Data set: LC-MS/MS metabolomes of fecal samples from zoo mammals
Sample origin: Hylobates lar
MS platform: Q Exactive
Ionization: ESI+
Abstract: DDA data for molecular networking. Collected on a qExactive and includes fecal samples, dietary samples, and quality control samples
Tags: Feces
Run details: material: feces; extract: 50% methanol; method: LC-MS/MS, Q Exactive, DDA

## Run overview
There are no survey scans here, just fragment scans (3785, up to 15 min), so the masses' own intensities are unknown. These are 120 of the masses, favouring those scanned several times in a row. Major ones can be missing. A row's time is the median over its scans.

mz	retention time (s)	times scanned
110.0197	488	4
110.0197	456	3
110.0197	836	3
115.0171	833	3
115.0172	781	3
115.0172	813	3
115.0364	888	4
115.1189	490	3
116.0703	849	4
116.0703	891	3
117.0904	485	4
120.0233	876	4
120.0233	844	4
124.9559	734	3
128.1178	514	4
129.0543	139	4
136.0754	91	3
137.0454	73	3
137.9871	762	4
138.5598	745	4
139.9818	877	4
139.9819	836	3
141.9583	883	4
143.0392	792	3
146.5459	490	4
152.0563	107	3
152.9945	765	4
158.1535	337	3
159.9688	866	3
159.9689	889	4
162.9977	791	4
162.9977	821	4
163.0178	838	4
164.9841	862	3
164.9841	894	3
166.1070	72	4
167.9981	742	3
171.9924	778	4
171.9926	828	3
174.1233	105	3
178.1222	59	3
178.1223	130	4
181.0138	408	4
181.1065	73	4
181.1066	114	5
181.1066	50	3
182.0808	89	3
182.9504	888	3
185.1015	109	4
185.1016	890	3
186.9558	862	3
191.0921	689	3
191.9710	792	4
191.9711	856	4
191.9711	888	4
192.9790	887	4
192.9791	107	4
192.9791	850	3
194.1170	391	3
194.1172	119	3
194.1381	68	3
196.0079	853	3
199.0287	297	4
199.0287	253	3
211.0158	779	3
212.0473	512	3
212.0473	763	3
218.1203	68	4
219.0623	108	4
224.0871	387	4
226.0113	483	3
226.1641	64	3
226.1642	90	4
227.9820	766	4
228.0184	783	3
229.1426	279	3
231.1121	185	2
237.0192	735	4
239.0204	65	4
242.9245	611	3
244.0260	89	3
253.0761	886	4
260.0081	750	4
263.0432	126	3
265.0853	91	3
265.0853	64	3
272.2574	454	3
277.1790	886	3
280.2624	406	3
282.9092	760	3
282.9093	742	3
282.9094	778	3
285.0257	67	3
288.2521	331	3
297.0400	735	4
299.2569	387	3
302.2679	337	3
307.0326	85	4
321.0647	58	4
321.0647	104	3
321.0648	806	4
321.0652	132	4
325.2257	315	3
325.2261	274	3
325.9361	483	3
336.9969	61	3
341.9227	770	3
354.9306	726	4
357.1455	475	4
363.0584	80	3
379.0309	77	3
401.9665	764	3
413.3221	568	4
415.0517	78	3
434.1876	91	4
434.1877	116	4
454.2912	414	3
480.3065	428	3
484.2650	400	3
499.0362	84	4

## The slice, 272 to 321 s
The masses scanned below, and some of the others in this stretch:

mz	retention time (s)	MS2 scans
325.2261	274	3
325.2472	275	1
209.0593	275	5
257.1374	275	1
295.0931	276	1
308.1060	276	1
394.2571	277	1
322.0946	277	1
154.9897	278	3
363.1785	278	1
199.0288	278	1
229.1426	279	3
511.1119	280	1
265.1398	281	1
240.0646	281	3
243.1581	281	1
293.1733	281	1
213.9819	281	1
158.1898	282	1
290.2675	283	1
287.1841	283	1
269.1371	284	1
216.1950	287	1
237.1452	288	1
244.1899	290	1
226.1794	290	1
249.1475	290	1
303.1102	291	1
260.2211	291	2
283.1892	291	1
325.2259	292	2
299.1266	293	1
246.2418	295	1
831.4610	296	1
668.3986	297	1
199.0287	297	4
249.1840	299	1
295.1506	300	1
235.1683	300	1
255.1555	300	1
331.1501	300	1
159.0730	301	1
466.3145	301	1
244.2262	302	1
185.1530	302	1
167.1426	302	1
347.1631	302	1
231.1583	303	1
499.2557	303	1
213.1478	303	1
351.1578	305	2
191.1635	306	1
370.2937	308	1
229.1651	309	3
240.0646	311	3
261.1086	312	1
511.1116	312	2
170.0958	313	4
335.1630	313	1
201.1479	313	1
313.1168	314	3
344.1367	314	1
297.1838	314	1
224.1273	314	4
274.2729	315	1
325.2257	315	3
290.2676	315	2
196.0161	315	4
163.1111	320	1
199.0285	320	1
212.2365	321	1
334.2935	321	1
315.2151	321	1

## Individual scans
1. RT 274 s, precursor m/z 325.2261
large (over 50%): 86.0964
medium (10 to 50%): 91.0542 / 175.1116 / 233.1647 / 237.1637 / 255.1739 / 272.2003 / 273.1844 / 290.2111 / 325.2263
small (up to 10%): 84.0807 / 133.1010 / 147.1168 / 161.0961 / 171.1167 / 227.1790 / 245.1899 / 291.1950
[M]+ of C21H29N2O, probably Denatonium, CC[N+](CC)(CC(=O)Nc1c(C)cccc1C)Cc1ccccc1.
Peak assignments:
325.2263: C21H29N2O+ (precursor)
272.2003: C18H26NO+ loss of C3H3N
255.1739: C18H23O+ loss of C3H6N2
245.1899: C17H25O+ loss of C4H4N2
237.1637: C18H21+ loss of C3H8N2O
233.1647: C14H21N2O+ loss of C7H8
227.1790: C17H23+ loss of C4H6N2O
175.1116: C12H15O+ loss of C9H14N2
171.1167: C13H15+ loss of C8H14N2O
161.0961: C11H13O+ loss of C10H16N2
147.1168: C11H15+ loss of C10H14N2O
133.1010: C10H13+ loss of C11H16N2O
91.0542: C7H7+ benzyl/tropylium
86.0964: C5H12N+
84.0807: C5H10N+
Chance of each structure for C21H29N2O [M]+:
Denatonium, CC[N+](CC)(CC(=O)Nc1c(C)cccc1C)Cc1ccccc1: 83%
something else: 17%

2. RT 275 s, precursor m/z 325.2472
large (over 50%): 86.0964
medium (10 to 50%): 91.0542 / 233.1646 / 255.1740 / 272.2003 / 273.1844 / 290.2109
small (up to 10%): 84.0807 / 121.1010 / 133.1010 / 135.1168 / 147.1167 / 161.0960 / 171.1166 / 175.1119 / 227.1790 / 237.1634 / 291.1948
Mass differences fit H2O + NH3 to 290.2109. Small ions: 147.1167 C11H15+, 135.1168 C10H15+, 133.1010 C10H13+, 121.1010 C9H13+, 91.0542 C7H7+, 86.0964 C5H12N+, 84.0807 C5H10N+. Ranked ion formulas (unconfirmed): C18H33N2O3+ 0.15. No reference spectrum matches.

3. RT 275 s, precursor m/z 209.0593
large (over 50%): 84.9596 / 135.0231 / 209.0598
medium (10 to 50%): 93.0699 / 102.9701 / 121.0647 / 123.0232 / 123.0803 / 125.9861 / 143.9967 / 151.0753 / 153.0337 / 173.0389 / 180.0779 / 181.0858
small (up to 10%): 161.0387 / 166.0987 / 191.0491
Likely calcium adduct ion: CaC8H13N2O2+.

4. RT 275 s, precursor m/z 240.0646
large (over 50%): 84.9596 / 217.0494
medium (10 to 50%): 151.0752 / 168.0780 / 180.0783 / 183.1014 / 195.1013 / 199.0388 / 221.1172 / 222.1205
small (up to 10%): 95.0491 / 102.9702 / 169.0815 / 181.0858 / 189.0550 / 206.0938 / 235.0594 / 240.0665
Likely calcium adduct ion: CaC8H14N3O3+.

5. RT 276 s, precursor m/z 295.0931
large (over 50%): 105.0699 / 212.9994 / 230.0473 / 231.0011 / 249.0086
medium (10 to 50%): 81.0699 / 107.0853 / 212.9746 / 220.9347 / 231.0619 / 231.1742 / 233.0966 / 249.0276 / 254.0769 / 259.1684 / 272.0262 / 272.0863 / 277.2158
Ion formula probably C16H16NaO4+. This scan alone may not settle the call. Some main peaks are unassigned, so the spectrum may be mixed.

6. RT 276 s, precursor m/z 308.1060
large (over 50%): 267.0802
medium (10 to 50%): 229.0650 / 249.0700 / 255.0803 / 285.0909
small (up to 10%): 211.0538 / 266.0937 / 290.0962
Formula only (level 4): ion C22H14NO+; adduct uncertain.
Peak assignments:
290.0962: C22H12N+ loss of H2O
267.0802: C20H11O+ loss of C2H3N
255.0803: C19H11O+ loss of C3H3N
229.0650: C17H9O+ loss of C5H5N

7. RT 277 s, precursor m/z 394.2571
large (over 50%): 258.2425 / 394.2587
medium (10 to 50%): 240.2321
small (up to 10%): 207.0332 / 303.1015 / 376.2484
Ion formula probably C22H36NO5+. This scan alone may not settle the call.
Peak assignments:
394.2587: C22H36NO5+ (precursor)
376.2484: C22H34NO4+ loss of H2O
258.2425: C15H32NO2+ loss of C7H4O3
240.2321: C15H30NO+ loss of C7H6O4

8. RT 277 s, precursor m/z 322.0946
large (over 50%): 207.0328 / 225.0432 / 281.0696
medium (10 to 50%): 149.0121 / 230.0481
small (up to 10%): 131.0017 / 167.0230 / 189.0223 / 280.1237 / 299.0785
Likely siloxane background ion.

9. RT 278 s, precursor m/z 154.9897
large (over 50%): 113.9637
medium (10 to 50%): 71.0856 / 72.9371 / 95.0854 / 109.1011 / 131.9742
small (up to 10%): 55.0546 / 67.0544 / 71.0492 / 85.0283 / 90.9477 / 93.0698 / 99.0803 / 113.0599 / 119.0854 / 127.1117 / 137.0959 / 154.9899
Likely iron adduct ion: FeC4H7N2O+.

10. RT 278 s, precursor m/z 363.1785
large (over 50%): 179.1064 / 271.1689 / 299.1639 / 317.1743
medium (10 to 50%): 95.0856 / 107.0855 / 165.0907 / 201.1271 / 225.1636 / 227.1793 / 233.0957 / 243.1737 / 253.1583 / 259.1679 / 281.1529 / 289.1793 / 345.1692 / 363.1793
Likely formula C20H26O6 ([M+H]+, ion C20H27O6+).
Peak assignments:
363.1793: C20H27O6+ (precursor)
345.1692: C20H25O5+ loss of H2O
317.1743: C19H25O4+ loss of CH2O2
299.1639: C19H23O3+ loss of CH2O2 + H2O
289.1793: C18H25O3+ loss of C2H2O3
281.1529: C19H21O2+
271.1689: C18H23O2+ loss of C2H4O4
253.1583: C18H21O+ loss of C2H6O5
243.1737: C17H23O+ loss of C3H4O5
233.0957: C17H13O+
227.1793: C17H23+ loss of C3H4O6
225.1636: C17H21+ loss of C3H6O6
201.1271: C14H17O+ loss of C6H10O5
179.1064: C11H15O2+ loss of C9H12O4
165.0907: C10H13O2+ loss of C10H14O4
107.0855: C8H11+
95.0856: C7H11+

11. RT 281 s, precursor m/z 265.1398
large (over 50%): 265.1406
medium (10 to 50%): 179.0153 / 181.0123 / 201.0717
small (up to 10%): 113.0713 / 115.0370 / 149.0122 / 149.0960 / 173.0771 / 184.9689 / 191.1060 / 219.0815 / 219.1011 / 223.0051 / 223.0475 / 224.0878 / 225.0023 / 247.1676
Ion formula probably C13H22NaO4+. Another ion of the same compound would help confirm this.

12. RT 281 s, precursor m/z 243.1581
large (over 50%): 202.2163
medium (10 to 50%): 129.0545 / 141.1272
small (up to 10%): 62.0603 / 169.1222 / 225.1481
Ion formula C13H23O4+; adduct and structure open. This scan alone may not settle the call. Some main peaks are unassigned, so the spectrum may be mixed.

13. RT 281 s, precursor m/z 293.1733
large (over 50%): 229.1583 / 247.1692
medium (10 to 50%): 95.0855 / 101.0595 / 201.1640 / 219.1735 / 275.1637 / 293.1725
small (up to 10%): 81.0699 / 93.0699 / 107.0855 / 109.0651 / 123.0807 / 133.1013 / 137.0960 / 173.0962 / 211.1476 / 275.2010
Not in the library, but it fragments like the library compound (CC(C(=O)O)=C1CCC2(C)CCC(O)C(C)C2C1=O) offset by +26.0157 = +C2H2. Likely C17H24O4, observed as [M+H]+. Suggests C2H2 more (two carbons and a double bond). Treat the relationship as a lead only.
Peak assignments:
293.1725: C17H25O4+ (precursor)
275.1637: C17H23O3+ loss of H2O
247.1692: C16H23O2+ loss of CH2O2
229.1583: C16H21O+ loss of CH2O2 + H2O
219.1735: C15H23O+ loss of C2H2O3
211.1476: C16H19+
201.1640: C15H21+ loss of C2H4O4
173.0962: C12H13O+ loss of C5H12O3
137.0960: C9H13O+ loss of C8H12O3
133.1013: C10H13+ loss of C7H12O4
123.0807: C8H11O+ loss of C9H14O3
109.0651: C7H9O+ loss of C10H16O3
107.0855: C8H11+ loss of C9H14O4
95.0855: C7H11+ loss of C10H14O4
93.0699: C7H9+
81.0699: C6H9+

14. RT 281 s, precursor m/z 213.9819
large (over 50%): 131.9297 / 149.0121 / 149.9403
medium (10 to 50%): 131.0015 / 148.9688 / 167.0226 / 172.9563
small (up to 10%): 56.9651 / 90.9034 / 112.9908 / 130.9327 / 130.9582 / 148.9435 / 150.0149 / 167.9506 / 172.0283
Likely inorganic or metal-containing ion.

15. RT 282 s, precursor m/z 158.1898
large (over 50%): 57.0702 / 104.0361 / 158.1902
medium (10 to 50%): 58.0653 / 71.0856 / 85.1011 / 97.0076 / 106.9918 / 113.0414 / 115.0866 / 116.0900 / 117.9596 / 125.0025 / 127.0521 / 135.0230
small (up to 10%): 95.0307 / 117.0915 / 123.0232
Ion formula C10H24N+; adduct and structure open.

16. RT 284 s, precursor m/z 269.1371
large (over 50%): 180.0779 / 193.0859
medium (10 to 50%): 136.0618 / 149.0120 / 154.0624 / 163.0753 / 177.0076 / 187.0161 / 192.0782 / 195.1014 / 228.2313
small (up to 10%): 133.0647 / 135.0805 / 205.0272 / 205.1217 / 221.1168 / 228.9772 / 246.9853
Likely formula C14H20O5 ([M+H]+, ion C14H21O5+).
Peak assignments:
221.1168: C13H17O3+ loss of CH4O2
205.1217: C13H17O2+ loss of CH2O2 + H2O
195.1014: C11H15O3+ loss of C3H6O2
193.0859: C11H13O3+ loss of C3H8O2
192.0782: C11H12O3+•
180.0779: C10H12O3+•
163.0753: C10H11O2+ loss of C4H10O3
154.0624: C8H10O3+•
135.0805: C9H11O+ loss of C5H10O4
133.0647: C9H9O+ loss of C5H12O4

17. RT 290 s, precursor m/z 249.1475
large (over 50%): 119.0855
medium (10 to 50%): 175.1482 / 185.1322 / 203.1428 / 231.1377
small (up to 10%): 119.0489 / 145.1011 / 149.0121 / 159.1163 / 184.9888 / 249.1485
Likely formula C15H20O3 ([M+H]+, ion C15H21O3+).
Peak assignments:
249.1485: C15H21O3+ (precursor)
231.1377: C15H19O2+ loss of H2O
203.1428: C14H19O+ loss of CH2O2
185.1322: C14H17+ loss of CH2O2 + H2O
175.1482: C13H19+ loss of C2H2O3
159.1163: C12H15+ loss of C3H6O3
119.0855: C9H11+ loss of C6H10O3
119.0489: C8H7O+ loss of C7H14O2

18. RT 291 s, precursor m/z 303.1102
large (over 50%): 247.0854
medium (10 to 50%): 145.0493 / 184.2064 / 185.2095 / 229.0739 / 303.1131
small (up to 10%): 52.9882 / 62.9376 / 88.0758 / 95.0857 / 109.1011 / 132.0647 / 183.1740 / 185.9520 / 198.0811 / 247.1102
Small ions: 145.0493 C6H9O4+, 95.0857 C7H11+, 88.0758 C4H10NO+. No formula scored well. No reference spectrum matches.

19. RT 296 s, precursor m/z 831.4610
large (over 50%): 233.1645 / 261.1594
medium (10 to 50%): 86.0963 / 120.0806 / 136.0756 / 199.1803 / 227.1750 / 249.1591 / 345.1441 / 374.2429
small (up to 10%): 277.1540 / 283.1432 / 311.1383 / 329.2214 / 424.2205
Small ions: 136.0756 C8H10NO+, 120.0806 C8H10N+, 86.0963 C5H12N+. No formula scored well. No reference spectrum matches.

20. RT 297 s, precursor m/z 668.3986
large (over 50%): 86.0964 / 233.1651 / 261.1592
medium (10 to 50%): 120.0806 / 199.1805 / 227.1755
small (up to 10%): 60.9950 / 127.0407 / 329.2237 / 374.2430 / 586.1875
Ion formula probably C36H54N5O7+.
Peak assignments:
374.2430: C21H32N3O3+
261.1592: C15H21N2O2+
233.1651: C14H21N2O+
227.1755: C12H23N2O2+
199.1805: C11H23N2O+
120.0806: C8H10N+
86.0964: C5H12N+
Chance of each structure:
CC(C)CC(N)C(=O)NC(CC(C)C)C(=O)NC(Cc1ccccc1)C(=O)NC(Cc1ccc(O)cc1)C(=O)NC(CC(C)C)C(=O)O as [M+H]+ (in silico): 11%
CC(C)CC(NC(=O)C(CCc1ccccc1)NC(=O)CO)C(=O)NC(Cc1ccccc1)C(=O)NC(CC(C)C)C(=O)C1(C)CO1 as [M+NH4]+: 6%
something else: 83%

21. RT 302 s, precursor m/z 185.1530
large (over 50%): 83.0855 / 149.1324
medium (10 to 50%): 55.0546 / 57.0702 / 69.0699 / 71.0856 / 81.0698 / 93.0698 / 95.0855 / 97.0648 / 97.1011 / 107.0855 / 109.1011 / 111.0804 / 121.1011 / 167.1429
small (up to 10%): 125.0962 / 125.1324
Likely delta-Undecalactone, CCCCCCC1CCCC(=O)O1 or a close isomer (C11H20O2, [M+H]+). Class: Lactones.
Peak assignments:
167.1429: C11H19O+ loss of H2O
149.1324: C11H17+ loss of 2 H2O
125.1324: C9H17+ loss of C2H4O2
125.0962: C8H13O+ loss of C3H8O
121.1011: C9H13+
111.0804: C7H11O+ loss of C4H10O
109.1011: C8H13+ loss of C3H8O2
107.0855: C8H11+
97.1011: C7H13+ loss of C4H8O2
97.0648: C6H9O+ loss of C5H12O
95.0855: C7H11+ loss of C4H10O2
93.0698: C7H9+
83.0855: C6H11+ loss of C5H10O2
81.0698: C6H9+ loss of C5H12O2
71.0856: C5H11+ loss of C6H10O2
69.0699: C5H9+ loss of C6H12O2
57.0702: C4H9+ loss of C7H12O2
55.0546: C4H7+ loss of C7H14O2
Chance of each structure:
delta-Undecalactone, CCCCCCC1CCCC(=O)O1 as [M+H]+: 23%
3S-hydroxy-undecanoic acid, CCCCCCCCC(O)CC(=O)O as [M+H-H2O]+: 5%
gamma-Undecalactone, CCCCCCCC1CCC(=O)O1 as [M+H]+: 5%
CCCCCCC1(C)CCC(=O)O1 as [M+H]+: 4%
something else: 63%

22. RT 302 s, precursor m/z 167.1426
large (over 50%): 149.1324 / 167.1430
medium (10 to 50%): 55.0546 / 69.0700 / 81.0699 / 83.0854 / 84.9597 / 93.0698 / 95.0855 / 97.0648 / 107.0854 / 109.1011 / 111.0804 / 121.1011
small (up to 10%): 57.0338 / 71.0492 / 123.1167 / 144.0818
Appears at about the same time as scan 21, and together they fit one molecule, C11H20O2, as [M+H]+ there and [M+H-H2O]+ here. The ion is then C11H19O+.
Peak assignments:
167.1430: C11H19O+ (precursor)
149.1324: C11H17+ loss of H2O
123.1167: C9H15+ loss of C2H4O
121.1011: C9H13+ loss of C2H6O
111.0804: C7H11O+ loss of C4H8
109.1011: C8H13+ loss of C3H6O
107.0854: C8H11+ loss of C3H8O
97.0648: C6H9O+ loss of C5H10
95.0855: C7H11+ loss of C4H8O
93.0698: C7H9+ loss of C4H10O
83.0854: C6H11+ loss of C5H8O
81.0699: C6H9+ loss of C5H10O
71.0492: C4H7O+ loss of C7H12
69.0700: C5H9+ loss of C6H10O
57.0338: C3H5O+ loss of C8H14
55.0546: C4H7+ loss of C7H12O

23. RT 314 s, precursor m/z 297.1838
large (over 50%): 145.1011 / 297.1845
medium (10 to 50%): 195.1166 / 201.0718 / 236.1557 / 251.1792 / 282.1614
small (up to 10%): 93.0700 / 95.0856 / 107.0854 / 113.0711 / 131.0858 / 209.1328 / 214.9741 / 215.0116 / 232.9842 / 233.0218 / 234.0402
Ion formula probably C20H25O2+.
Peak assignments:
297.1845: C20H25O2+ (precursor)
282.1614: C19H22O2+•
251.1792: C19H23+ loss of CH2O2
236.1557: C18H20+•
209.1328: C16H17+ loss of C4H8O2
195.1166: C15H15+ loss of C5H10O2
145.1011: C11H13+ loss of C9H12O2
131.0858: C10H11+ loss of C10H14O2
107.0854: C8H11+ loss of C12H14O2
95.0856: C7H11+
93.0700: C7H9+

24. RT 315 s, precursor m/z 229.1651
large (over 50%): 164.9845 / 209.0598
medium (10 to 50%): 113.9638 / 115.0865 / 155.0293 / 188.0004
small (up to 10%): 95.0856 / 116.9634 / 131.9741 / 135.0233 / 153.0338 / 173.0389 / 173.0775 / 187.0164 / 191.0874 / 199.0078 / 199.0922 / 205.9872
Ion formula C10H21N4O2+; adduct and structure open. This scan alone may not settle the call. Some main peaks are unassigned, so the spectrum may be mixed.

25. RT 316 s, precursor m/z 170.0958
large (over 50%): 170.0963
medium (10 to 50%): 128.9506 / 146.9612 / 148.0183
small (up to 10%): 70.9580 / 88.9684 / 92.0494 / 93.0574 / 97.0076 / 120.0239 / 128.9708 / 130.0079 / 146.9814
Ion formula probably C12H12N+.

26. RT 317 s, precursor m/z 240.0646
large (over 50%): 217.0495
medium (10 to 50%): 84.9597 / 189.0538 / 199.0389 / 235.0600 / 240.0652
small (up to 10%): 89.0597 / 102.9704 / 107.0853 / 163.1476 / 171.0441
Likely calcium adduct ion: CaC8H14N3O3+.

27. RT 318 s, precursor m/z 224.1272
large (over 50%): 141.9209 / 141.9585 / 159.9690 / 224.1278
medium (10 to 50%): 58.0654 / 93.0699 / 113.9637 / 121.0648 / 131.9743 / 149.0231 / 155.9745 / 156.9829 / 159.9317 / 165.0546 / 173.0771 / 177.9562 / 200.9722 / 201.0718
Ion formula probably C12H18NO3+. The call may need more than this one scan. Some main peaks are unassigned, so the spectrum may be mixed.

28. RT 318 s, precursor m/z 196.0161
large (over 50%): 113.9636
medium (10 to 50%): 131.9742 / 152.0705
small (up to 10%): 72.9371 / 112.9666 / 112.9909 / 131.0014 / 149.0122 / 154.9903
Likely iron adduct ion: FeC6H10N3O+.

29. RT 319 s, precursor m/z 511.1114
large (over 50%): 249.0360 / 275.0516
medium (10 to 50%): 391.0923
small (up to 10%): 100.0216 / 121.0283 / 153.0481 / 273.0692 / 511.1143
Ranked ion formulas (unconfirmed): C20H23N4O10S+ 0.25. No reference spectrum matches.

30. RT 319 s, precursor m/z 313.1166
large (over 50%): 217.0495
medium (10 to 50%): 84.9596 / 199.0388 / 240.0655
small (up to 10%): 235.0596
Ranked ion formulas (unconfirmed): C17H17N2O4+ 0.52. Top candidate: [M+H]+ of C17H16N2O4. Under C17H17N2O4+: fragments: 240.0655 C14H10NO3+, 217.0495 C12H9O4+, 199.0388 C12H7O3+. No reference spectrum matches.

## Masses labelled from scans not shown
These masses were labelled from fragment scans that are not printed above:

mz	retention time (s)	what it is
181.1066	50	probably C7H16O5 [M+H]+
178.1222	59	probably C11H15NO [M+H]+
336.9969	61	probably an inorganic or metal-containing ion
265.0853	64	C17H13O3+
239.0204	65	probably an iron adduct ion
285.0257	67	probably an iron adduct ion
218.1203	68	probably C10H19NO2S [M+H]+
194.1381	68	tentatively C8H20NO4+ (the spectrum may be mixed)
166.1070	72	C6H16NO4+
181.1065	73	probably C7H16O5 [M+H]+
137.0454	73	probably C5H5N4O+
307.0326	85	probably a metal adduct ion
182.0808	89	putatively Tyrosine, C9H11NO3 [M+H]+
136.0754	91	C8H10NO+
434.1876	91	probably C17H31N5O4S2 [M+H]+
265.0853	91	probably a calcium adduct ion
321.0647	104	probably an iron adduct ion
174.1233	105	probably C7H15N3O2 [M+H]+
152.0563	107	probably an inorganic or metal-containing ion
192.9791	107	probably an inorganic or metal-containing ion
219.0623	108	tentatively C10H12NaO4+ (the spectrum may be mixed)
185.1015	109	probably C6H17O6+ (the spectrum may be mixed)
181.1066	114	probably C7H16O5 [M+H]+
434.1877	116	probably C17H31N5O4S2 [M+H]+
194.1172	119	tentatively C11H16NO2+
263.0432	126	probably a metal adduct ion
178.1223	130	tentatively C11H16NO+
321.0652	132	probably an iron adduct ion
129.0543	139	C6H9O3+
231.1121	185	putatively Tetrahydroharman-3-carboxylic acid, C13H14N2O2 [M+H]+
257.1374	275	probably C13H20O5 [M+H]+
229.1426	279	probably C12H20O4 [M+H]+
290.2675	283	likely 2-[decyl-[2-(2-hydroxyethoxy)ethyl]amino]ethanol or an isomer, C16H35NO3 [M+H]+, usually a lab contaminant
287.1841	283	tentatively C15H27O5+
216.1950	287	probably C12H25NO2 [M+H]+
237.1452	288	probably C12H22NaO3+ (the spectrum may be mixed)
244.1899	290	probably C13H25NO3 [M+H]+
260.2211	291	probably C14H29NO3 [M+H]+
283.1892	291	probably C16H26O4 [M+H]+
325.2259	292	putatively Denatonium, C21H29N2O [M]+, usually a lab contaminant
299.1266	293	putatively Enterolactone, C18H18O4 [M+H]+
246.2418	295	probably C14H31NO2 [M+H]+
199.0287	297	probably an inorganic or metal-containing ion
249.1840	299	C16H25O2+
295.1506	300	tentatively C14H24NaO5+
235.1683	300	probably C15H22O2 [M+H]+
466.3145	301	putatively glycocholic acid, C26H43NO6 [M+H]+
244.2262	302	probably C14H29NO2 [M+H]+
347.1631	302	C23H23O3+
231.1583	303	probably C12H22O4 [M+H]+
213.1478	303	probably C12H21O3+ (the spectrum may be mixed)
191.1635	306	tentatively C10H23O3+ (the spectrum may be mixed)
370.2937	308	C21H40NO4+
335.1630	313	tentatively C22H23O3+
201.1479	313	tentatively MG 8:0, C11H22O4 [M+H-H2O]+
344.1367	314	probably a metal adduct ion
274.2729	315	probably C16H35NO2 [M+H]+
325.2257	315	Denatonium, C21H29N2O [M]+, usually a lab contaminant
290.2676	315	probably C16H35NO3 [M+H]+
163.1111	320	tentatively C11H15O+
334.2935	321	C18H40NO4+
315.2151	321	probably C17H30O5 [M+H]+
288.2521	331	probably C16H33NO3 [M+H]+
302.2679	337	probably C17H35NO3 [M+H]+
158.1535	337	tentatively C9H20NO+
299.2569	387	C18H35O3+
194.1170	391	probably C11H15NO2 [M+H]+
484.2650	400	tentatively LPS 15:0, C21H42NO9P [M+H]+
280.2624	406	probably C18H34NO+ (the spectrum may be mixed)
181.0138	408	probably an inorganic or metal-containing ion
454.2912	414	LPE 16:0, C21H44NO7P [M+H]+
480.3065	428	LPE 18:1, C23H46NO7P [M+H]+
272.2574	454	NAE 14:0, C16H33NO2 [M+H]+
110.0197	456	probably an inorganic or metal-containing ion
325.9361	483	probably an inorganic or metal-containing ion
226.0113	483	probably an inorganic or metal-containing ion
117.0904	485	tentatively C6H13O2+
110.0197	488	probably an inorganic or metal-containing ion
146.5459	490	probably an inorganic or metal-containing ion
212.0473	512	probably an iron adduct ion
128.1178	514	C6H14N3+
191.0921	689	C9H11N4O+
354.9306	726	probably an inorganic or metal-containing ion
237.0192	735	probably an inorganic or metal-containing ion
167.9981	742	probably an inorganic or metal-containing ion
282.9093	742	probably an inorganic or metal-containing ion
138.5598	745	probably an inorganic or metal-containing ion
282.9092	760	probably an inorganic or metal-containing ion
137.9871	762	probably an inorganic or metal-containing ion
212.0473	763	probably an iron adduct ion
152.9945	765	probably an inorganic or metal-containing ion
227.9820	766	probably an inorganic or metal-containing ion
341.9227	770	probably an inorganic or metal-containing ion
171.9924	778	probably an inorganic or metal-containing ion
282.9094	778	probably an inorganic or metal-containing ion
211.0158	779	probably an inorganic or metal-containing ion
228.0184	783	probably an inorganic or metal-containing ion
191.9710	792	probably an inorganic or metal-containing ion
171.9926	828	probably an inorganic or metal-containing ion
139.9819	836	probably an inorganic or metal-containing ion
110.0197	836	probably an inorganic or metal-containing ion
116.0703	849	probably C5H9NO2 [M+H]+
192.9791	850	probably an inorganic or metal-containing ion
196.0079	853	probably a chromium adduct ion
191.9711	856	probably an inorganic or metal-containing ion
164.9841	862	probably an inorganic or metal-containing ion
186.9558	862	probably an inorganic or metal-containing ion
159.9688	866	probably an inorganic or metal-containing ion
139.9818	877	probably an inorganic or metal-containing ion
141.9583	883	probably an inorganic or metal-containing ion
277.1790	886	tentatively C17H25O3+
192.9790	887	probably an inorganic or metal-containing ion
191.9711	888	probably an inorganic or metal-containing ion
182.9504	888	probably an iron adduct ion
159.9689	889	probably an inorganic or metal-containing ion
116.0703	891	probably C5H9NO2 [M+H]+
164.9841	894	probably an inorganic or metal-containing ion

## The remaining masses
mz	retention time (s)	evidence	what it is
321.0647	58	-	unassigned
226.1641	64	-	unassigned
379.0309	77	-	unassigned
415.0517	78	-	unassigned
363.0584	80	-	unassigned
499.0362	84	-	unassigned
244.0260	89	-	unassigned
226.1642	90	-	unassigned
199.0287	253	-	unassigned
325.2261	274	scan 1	likely Denatonium, C21H29N2O [M]+, usually a lab contaminant
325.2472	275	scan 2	unassigned
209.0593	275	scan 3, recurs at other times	probably a calcium adduct ion (perhaps background, or a peak's tail)
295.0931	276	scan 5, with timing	tentatively C16H16NaO4+ (the spectrum may be mixed), though it may just be [M+K]+ of the molecule that gives 257.1374 (C13H20O5)
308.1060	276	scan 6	C22H14NO+
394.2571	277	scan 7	tentatively C22H36NO5+
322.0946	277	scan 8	probably a siloxane background ion
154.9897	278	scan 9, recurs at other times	probably an iron adduct ion (perhaps background, or a peak's tail)
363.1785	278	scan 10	probably C20H26O6 [M+H]+
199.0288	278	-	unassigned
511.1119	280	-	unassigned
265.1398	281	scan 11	tentatively C13H22NaO4+
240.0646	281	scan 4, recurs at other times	probably a calcium adduct ion (perhaps background, or a peak's tail)
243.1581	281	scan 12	probably C13H23O4+ (the spectrum may be mixed)
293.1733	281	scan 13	probably C17H24O4 [M+H]+
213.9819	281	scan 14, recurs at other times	probably an inorganic or metal-containing ion (perhaps background, or a peak's tail)
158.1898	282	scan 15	probably C10H24N+
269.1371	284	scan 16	probably C14H20O5 [M+H]+
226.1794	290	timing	probably [M+H-H2O]+ of the molecule that gives 244.1899 (C13H25NO3)
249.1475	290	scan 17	probably C15H20O3 [M+H]+
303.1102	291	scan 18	unassigned
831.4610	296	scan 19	unassigned
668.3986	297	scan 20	tentatively C36H54N5O7+
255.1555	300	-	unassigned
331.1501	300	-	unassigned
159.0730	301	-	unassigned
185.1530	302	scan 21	likely delta-Undecalactone or an isomer, C11H20O2 [M+H]+
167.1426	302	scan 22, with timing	probably [M+H-H2O]+ of the molecule that gives 185.1530 (likely delta-Undecalactone or an isomer)
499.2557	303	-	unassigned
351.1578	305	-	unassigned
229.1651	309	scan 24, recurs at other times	probably C10H21N4O2+ (the spectrum may be mixed) (perhaps background, or a peak's tail)
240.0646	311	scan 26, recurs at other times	probably a calcium adduct ion (perhaps background, or a peak's tail)
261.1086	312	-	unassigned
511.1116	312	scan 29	unassigned
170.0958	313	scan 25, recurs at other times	tentatively C12H12N+ (perhaps background, or a peak's tail)
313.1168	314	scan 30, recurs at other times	unassigned (perhaps background, or a peak's tail)
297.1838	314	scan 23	tentatively C20H25O2+
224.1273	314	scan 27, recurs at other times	tentatively C12H18NO3+ (the spectrum may be mixed) (perhaps background, or a peak's tail)
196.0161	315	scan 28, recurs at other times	probably an iron adduct ion (perhaps background, or a peak's tail)
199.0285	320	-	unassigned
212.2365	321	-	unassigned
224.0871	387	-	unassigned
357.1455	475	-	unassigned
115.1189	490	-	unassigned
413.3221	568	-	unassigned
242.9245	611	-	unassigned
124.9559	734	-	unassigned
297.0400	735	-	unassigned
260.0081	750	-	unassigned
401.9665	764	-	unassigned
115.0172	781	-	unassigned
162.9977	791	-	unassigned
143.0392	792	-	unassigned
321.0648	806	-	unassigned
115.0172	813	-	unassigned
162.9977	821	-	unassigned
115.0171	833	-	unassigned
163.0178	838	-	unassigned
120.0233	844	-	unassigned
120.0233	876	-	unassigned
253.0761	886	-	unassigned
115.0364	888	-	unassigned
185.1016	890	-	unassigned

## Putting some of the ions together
- At 290 s, 2 masses probably come from one molecule, C13H25NO3: 244.1899 [M+H]+ and 226.1794 [M+H-H2O]+.
- At 302 s, 2 masses probably come from one molecule, likely delta-Undecalactone or an isomer (C11H20O2): 185.1530 [M+H]+ and 167.1426 [M+H-H2O]+.